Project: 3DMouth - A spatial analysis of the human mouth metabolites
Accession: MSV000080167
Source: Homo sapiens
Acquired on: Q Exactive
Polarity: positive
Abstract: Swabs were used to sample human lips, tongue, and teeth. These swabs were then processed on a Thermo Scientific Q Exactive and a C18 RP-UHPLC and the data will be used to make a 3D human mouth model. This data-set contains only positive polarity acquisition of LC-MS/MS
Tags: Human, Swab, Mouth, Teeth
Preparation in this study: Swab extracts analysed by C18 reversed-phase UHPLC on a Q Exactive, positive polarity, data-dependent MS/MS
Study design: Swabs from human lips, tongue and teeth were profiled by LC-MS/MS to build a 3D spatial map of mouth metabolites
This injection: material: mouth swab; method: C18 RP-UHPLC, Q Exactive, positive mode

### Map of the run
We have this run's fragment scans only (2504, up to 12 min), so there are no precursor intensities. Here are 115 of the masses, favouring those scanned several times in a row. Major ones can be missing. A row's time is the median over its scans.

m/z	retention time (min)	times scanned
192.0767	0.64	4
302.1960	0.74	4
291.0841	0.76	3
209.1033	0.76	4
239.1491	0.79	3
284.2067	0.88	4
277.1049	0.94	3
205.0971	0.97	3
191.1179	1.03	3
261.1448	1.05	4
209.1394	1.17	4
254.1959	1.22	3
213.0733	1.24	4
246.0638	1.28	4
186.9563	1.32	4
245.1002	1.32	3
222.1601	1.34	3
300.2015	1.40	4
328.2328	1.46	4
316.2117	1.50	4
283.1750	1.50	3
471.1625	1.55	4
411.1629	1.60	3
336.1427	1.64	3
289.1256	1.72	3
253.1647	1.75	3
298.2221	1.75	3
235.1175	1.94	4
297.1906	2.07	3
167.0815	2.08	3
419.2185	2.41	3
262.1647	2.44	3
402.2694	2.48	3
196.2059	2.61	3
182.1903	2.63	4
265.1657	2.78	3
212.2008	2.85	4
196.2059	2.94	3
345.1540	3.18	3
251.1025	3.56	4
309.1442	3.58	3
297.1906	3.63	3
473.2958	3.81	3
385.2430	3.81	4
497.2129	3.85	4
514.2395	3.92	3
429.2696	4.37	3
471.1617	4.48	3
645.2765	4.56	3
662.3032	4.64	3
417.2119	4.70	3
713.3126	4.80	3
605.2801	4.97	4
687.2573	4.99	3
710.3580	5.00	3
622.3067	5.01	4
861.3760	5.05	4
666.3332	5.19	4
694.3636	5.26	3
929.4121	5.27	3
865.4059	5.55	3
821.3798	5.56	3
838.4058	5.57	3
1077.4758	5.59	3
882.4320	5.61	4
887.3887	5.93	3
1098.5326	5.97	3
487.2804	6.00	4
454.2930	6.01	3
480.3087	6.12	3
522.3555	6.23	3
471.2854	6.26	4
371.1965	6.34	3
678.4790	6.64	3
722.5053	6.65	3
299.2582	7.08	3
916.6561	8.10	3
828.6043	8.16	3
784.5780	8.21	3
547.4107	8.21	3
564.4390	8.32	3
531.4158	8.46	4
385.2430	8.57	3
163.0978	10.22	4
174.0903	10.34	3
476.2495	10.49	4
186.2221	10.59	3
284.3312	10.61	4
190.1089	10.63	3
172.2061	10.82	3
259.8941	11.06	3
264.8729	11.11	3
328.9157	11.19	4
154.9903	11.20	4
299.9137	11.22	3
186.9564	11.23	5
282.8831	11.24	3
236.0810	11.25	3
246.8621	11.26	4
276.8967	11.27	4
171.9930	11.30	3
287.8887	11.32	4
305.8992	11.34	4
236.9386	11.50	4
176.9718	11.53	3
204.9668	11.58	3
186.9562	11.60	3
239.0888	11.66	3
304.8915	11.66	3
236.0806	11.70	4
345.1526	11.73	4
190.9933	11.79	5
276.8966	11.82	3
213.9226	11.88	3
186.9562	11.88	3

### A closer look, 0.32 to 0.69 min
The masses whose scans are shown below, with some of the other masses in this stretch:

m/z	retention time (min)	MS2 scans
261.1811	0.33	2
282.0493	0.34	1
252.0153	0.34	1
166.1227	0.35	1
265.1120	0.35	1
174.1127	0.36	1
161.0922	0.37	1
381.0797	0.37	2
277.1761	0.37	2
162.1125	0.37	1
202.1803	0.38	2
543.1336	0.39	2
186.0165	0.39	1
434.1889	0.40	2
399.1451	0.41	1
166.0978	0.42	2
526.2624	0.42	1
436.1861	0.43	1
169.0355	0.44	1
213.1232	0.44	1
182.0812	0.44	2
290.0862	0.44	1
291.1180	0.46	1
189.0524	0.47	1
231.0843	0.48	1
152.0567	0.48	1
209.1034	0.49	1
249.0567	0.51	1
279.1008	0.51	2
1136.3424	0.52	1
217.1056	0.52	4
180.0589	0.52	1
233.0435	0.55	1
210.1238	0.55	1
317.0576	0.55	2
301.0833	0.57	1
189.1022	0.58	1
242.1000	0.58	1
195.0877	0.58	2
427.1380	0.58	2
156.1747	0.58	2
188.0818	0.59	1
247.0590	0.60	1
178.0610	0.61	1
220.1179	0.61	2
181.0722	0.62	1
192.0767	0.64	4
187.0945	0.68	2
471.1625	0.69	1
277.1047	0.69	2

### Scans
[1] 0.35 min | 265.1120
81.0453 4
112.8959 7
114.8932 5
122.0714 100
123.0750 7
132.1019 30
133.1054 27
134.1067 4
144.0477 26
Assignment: Composition C12H17N4OS+; not identified further. Confidence 1.00.
Assigned peaks:
144.0477: C6H10NOS+ (C6H7N3 lost)
122.0714: C6H8N3+ (C6H9NOS lost)

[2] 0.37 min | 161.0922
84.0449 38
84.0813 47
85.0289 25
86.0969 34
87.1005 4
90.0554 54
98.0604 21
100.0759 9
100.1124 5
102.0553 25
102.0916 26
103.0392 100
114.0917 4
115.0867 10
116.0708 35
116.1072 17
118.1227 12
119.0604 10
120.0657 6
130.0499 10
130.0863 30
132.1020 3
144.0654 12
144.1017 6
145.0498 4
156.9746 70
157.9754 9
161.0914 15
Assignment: C6H13N2O3+; most likely C6H12N2O3 as [M+H]+. No structure assigned. Confidence 0.95.
Assigned peaks:
161.0914: precursor
144.0654: C6H10NO3+ (NH3 lost)
130.0499: C5H8NO3+ (CH5N lost)
120.0657: C4H10NO3+ (C2H3N lost)
116.0708: C5H10NO2+ (CH3NO lost)
115.0867: C5H11N2O+ (CH2O2 lost)
103.0392: C4H7O3+ (C2H6N2 lost)
102.0916: C5H12NO+ (CHNO2 lost)
102.0553: C4H8NO2+ (C2H5NO lost)
100.0759: C5H10NO+ (CH3NO2 lost)
98.0604: C5H8NO+ (CH5NO2 lost)
90.0554: C3H8NO2+ (C3H5NO lost)
86.0969: C5H12N+ (CHNO3 lost)
85.0289: C4H5O2+ (C2H8N2O lost)
84.0813: C5H10N+ (CH3NO3 lost)
84.0449: C4H6NO+ (C2H7NO2 lost)

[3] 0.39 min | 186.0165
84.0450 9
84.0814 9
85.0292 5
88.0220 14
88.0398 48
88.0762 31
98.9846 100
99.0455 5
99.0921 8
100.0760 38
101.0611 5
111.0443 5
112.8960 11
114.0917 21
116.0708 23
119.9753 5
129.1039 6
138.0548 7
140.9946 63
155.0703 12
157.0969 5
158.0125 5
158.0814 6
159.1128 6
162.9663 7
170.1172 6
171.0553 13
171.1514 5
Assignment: C3H9NO6P+; most likely C3H8NO6P as [M+H]+. No structure assigned. Confidence 0.91.
Assigned peaks:
140.9946: C2H6O5P+ (CH3NO lost)
98.9846: H4O4P+ (C3H5NO2 lost)
88.0398: C3H6NO2+ (H3PO4 lost)
Possible structures for C3H8NO6P [M+H]+ (probability):
(3-amino-2-hydroxy-3-oxopropyl) dihydrogen phosphate, NC(=O)C(O)COP(=O)(O)O 0.31
O-phosphoserine, NC(COP(=O)(O)O)C(=O)O 0.04
other 0.65

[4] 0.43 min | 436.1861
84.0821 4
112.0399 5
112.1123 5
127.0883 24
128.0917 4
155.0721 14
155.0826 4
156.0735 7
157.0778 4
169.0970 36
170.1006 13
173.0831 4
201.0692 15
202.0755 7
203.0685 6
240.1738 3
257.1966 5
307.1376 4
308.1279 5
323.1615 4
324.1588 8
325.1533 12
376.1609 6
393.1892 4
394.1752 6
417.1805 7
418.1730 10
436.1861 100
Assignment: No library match. Formula: undetermined. Neutral losses: C2H2O to 394.1752. By mass alone: 112.1123 C7H14N+, 112.0399 C5H6NO2+.

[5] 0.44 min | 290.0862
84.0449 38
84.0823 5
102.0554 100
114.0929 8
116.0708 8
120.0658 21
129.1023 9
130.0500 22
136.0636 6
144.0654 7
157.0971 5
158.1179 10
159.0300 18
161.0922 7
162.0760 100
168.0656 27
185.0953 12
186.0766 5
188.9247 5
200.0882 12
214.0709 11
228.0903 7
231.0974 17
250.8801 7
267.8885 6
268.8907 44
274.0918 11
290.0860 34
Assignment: Best ion formula, uncertain: C10H13N5NaO4+. Another ion of the same compound would help confirm this. Confidence 0.89.
Assigned peaks:
290.0860: precursor
214.0709: C8H9N5NaO+ (C2H4O3 lost)
186.0766: C8H12NO4+ (C2HN4Na lost)
168.0656: C8H10NO3+ (C2H3N4NaO lost)
157.0971: C7H13N2O2+ (C3N3NaO2 lost)
144.0654: C6H10NO3+ (C4H3N4NaO lost)
130.0500: C5H8NO3+ (C5H5N4NaO lost)
120.0658: C4H10NO3+ (C6H3N4NaO lost)
116.0708: C5H10NO2+ (C5H3N4NaO2 lost)
102.0554: C4H8NO2+ (C6H5N4NaO2 lost)
84.0449: C4H6NO+

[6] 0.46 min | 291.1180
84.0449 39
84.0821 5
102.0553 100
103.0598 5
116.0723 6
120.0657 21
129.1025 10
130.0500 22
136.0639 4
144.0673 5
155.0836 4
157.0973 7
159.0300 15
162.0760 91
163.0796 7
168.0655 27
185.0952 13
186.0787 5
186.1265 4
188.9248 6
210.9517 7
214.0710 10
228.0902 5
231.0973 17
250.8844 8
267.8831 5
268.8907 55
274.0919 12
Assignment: C11H19N2O7+; most likely C11H18N2O7 as [M+H]+. No structure assigned. Confidence 0.99.
Assigned peaks:
274.0919: C11H16NO7+ (NH3 lost)
231.0973: C9H15N2O5+ (C2H4O2 lost)
214.0710: C9H12NO5+ (C2H7NO2 lost)
168.0655: C8H10NO3+ (C3H9NO4 lost)
162.0760: C6H12NO4+ (C5H7NO3 lost)
159.0300: C6H7O5+ (C5H12N2O2 lost)
157.0973: C7H13N2O2+ (C4H6O5 lost)
130.0500: C5H8NO3+ (C6H11NO4 lost)
129.1025: C6H13N2O+ (C5H6O6 lost)
120.0657: C4H10NO3+ (C7H9NO4 lost)
102.0553: C4H8NO2+ (C7H11NO5 lost)
84.0449: C4H6NO+

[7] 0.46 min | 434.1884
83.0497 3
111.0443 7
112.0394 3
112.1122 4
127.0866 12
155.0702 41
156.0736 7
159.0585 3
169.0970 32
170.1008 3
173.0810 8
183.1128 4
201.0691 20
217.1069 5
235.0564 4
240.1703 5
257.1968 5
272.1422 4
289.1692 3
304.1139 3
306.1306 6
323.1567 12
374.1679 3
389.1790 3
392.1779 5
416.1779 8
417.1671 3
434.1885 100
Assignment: C17H32N5O4S2+; most likely C17H31N5O4S2 as [M+H]+. No structure assigned. A better scan would help confirm this. Confidence 0.81.
Assigned peaks:
434.1885: precursor
416.1779: C17H30N5O3S2+ (H2O lost)
392.1779: C15H30N5O3S2+ (C2H2O lost)
374.1679: C15H28N5O2S2+ (C2H4O2 lost)
323.1567: C12H27N4O2S2+ (C5H5NO2 lost)
306.1306: C12H24N3O2S2+ (C5H8N2O2 lost)
289.1692: C12H25N4O2S+ (C5H7NO2S lost)
272.1422: C12H22N3O2S+ (C5H10N2O2S lost)
257.1968: C12H25N4O2+ (C5H7NO2S2 lost)
240.1703: C12H22N3O2+ (C5H10N2O2S2 lost)
201.0691: C8H13N2O2S+
183.1128: C9H15N2O2+
173.0810: C8H13O4+
169.0970: C8H13N2O2+
159.0585: C6H11N2OS+
127.0866: C6H11N2O+
112.1122: C7H14N+
112.0394: C5H6NO2+
111.0443: C6H7O2+
83.0497: C5H7O+

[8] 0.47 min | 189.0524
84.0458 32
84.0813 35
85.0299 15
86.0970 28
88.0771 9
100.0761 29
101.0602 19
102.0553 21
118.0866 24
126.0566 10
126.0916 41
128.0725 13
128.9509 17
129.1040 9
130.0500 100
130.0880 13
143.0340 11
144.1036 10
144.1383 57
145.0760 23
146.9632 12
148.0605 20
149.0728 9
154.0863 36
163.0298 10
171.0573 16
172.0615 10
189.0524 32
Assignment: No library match. Formula: undetermined. By mass alone: 130.0500 C5H8NO3+, 102.0553 C4H8NO2+, 101.0602 C5H9O2+, 100.0761 C5H10NO+, 84.0813 C5H10N+. Possible markers: 84.0813 (lysine or pipecolate immonium).

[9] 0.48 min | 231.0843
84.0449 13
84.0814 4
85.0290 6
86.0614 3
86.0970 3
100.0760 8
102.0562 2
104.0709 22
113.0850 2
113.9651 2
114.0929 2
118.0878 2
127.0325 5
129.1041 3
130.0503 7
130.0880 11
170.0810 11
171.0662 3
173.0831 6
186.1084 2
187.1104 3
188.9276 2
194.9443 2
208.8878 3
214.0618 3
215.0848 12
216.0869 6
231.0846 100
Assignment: Best ion formula, uncertain: C9H12N4NaO2+. Another ion of the same compound would help confirm this. Confidence 0.83.
Assigned peaks:
231.0846: precursor
173.0831: C9H9N4+
130.0503: C6H7N2Na+•
104.0709: C4H10NO2+ (C5H2N3Na lost)
100.0760: C5H10NO+ (C4H2N3NaO lost)
85.0290: C4H5O2+ (C5H7N4Na lost)
84.0814: C5H10N+ (C4H2N3NaO2 lost)
84.0449: C4H6NO+ (C5H6N3NaO lost)

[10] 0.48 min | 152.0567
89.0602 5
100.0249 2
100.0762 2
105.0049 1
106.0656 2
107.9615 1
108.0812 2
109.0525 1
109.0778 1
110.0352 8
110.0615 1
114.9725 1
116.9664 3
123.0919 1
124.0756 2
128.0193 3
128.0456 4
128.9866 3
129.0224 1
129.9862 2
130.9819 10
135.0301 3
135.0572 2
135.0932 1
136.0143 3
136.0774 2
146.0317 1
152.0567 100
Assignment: Composition C5H6N5O+; not identified further.

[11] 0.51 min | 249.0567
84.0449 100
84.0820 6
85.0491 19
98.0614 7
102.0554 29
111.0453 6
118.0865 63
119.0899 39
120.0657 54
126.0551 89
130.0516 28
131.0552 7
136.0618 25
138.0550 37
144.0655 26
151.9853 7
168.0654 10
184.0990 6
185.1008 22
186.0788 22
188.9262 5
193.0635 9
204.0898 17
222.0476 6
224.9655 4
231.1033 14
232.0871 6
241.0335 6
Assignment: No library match. Formula: undetermined.

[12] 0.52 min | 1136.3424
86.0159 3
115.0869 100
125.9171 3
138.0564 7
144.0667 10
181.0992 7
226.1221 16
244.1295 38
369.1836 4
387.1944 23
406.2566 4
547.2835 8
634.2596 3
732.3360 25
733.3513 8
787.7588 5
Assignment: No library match. Formula: undetermined. By mass alone: 144.0667 C6H10NO3+, 115.0869 C5H11N2O+.

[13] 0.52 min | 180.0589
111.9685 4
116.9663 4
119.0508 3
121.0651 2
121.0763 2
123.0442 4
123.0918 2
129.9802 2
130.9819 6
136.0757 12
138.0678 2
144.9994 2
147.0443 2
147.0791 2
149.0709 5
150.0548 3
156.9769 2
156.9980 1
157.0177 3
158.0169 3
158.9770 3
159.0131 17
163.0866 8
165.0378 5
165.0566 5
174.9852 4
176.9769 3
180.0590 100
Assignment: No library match. Formula: undetermined. By mass alone: 121.0763 C7H9N2+, 121.0651 C8H9O+.

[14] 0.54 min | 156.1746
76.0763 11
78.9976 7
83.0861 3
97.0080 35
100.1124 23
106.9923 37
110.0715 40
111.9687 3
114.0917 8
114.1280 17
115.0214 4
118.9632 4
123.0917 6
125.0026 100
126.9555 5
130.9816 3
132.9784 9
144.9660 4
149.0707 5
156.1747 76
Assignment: Composition C10H22N+; not identified further. Some main peaks are unassigned, so the spectrum may be mixed.

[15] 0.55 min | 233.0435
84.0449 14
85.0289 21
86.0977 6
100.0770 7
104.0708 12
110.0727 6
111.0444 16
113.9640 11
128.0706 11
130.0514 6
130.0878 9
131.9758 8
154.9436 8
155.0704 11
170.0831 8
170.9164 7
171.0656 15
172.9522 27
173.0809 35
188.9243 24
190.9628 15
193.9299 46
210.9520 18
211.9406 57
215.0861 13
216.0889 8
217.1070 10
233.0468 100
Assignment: Reads as inorganic or metal-containing ion. A better scan would help confirm this. Confidence 0.78.

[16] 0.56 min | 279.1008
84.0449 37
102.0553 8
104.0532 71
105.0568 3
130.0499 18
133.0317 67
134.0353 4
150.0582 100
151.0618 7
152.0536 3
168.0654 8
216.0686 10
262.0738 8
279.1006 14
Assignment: [M+H]+, C10H18N2O5S, OC(=O)C(N)CCC(O)=NC(CCSC)C(=O)O, gamma-Glutamylmethionine [level 2].
Assigned peaks:
279.1006: precursor
262.0738: C10H16NO5S+ (NH3 lost)
216.0686: C9H14NO3S+ (CH5NO2 lost)
168.0654: C8H10NO3+
150.0582: C5H12NO2S+ (C5H7NO3 lost)
133.0317: C5H9O2S+ (piece *C(CCSC)C(=O)O)
130.0499: C5H8NO3+ (C5H11NO2S lost)
104.0532: C4H10NS+ (C6H9NO5 lost)
102.0553: C4H8NO2+ (piece *CCC(N)C(=O)O)
84.0449: C4H6NO+ (C6H13NO4S lost)

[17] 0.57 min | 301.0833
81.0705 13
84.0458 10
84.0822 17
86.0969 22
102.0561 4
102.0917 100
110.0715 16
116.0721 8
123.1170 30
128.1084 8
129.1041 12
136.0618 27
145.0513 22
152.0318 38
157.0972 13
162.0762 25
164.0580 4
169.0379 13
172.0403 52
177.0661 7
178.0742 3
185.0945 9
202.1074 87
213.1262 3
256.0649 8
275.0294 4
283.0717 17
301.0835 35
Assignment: Comes out with scan 16, and together they fit one molecule, C10H18N2O5S, as [M+H]+ there and [M+Na]+ here. The ion is then C10H18N2NaO5S+.
Assigned peaks:
301.0835: precursor
283.0717: C10H16N2NaO4S+ (H2O lost)
202.1074: C9H16NO4+ (CH2NNaOS lost)
177.0661: C9H9N2O2+
172.0403: C5H11NNaO2S+ (C5H7NO3 lost)
162.0762: C6H12NO4+ (C4H6NNaOS lost)
157.0972: C7H13N2O2+ (C3H5NaO3S lost)
152.0318: C5H7NNaO3+ (C5H11NO2S lost)
123.1170: C9H15+ (CH3N2NaO5S lost)
102.0917: C5H12NO+ (C5H6NNaO4S lost)
86.0969: C5H12N+
81.0705: C6H9+

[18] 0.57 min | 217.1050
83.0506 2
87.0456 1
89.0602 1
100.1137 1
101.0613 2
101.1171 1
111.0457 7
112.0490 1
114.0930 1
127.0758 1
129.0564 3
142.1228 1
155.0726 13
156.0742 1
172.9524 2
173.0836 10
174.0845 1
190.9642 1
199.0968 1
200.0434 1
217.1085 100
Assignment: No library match. Formula: undetermined. By mass alone: 89.0602 C4H9O2+.

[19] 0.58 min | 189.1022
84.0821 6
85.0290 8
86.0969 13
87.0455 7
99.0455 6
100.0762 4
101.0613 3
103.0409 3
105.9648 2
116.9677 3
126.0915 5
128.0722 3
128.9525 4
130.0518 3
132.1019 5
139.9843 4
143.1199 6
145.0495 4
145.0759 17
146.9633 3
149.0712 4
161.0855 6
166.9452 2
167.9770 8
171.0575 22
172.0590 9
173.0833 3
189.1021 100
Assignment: C11H13N2O+; most likely C11H12N2O as [M+H]+. No structure assigned.

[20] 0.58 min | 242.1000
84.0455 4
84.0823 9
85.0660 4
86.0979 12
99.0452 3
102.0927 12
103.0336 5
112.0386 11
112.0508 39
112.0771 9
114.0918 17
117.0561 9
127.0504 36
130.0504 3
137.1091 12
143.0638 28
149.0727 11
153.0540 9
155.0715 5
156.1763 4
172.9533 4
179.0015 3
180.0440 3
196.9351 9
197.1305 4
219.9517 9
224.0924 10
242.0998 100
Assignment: Best ion formula, uncertain: C9H17NNaO5+. Another ion of the same compound would help confirm this.

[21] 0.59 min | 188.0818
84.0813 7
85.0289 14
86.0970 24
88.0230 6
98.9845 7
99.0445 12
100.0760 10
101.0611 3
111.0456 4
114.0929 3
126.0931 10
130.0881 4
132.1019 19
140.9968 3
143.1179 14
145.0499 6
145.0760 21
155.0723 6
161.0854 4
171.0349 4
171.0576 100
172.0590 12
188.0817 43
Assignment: C10H10N3O+; most likely C10H9N3O as [M+H]+. No structure assigned.

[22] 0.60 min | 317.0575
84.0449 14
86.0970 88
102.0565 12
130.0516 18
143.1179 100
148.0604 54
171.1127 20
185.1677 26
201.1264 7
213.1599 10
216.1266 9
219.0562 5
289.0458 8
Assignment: Appears at about the same time as scan 16, and together they fit one molecule, C10H18N2O5S, as [M+H]+ there and [M+K]+ here. Going by this scan only: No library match. Formula: undetermined. By mass alone: 86.0970 C5H12N+, 84.0449 C4H6NO+. Possible markers: 86.0970 (leucine or isoleucine immonium).

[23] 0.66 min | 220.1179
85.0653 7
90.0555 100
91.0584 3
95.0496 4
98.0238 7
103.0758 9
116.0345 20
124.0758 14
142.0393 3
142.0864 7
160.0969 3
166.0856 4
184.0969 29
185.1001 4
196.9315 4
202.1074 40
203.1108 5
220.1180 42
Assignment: [M+H]+ of pantothenic acid (C9H17NO5); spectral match. CC(C)(CO)C(O)C(=O)NCCC(=O)O.
Assigned peaks:
220.1180: precursor
202.1074: C9H16NO4+ (H2O lost)
184.0969: C9H14NO3+ (2 H2O lost)
160.0969: C7H14NO3+ (piece *CNC(=O)C(O)C(C)(C)CO)
142.0864: C7H12NO2+ (C2H6O3 lost)
124.0758: C7H10NO+
116.0345: C4H6NO3+ (piece *C(=O)NCCC(=O)O)
103.0758: C5H11O2+ (piece *C(O)C(C)(C)CO)
98.0238: C4H4NO2+
95.0496: C6H7O+
90.0555: C3H8NO2+ (C6H10O3 lost)
85.0653: C5H9O+ (C4H9NO4 lost)

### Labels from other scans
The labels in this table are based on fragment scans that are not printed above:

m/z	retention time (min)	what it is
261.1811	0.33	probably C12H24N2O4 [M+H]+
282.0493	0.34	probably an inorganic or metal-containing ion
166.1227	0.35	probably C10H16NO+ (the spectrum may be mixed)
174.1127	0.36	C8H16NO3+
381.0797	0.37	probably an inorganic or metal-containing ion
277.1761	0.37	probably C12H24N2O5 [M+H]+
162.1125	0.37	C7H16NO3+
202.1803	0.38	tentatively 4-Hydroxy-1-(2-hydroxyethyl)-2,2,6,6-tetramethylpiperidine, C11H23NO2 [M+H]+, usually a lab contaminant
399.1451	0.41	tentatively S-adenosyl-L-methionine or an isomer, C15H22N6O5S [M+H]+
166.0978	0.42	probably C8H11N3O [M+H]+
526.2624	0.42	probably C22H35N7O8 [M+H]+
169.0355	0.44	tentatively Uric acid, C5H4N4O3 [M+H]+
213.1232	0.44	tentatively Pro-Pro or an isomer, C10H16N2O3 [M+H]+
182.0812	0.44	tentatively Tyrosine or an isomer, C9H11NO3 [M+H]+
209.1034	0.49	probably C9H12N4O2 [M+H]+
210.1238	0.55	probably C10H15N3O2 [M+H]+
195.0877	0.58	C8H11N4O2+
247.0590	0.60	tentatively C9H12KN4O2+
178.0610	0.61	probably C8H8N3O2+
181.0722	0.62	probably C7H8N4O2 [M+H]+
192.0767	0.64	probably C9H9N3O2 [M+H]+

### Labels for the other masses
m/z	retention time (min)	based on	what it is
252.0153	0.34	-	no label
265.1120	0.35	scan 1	C12H17N4OS+
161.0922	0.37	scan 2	probably C6H12N2O3 [M+H]+
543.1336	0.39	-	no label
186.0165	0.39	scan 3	probably C3H8NO6P [M+H]+
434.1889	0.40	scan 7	probably C17H31N5O4S2 [M+H]+
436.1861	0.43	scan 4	no label
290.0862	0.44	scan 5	tentatively C10H13N5NaO4+
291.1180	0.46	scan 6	probably C11H18N2O7 [M+H]+
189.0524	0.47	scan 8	no label
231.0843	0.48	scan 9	tentatively C9H12N4NaO2+
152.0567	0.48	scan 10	probably C5H6N5O+
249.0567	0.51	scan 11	no label
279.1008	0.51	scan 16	putatively gamma-Glutamylmethionine, C10H18N2O5S [M+H]+
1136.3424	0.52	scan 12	no label
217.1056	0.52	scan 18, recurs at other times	no label (perhaps background, or a peak's tail)
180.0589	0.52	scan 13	no label
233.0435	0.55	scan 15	probably an inorganic or metal-containing ion
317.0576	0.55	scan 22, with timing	probably [M+K]+ of the molecule that gives 279.1008 (putatively gamma-Glutamylmethionine)
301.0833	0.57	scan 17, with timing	probably [M+Na]+ of the molecule that gives 279.1008 (putatively gamma-Glutamylmethionine)
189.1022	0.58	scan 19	probably C11H12N2O [M+H]+
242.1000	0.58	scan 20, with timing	probably [M+Na]+ of the molecule that gives 220.1179 (putatively pantothenic acid)
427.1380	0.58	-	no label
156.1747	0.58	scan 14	probably C10H22N+ (the spectrum may be mixed)
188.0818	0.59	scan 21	probably C10H9N3O [M+H]+
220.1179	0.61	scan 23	putatively pantothenic acid, C9H17NO5 [M+H]+
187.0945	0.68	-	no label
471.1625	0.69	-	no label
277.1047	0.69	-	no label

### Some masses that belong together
- At 0.51 min, 3 masses probably come from one molecule, putatively gamma-Glutamylmethionine (C10H18N2O5S): 279.1008 [M+H]+, 301.0833 [M+Na]+ and 317.0576 [M+K]+.
- At 0.61 min, 2 masses probably come from one molecule, putatively pantothenic acid (C9H17NO5): 220.1179 [M+H]+ and 242.1000 [M+Na]+.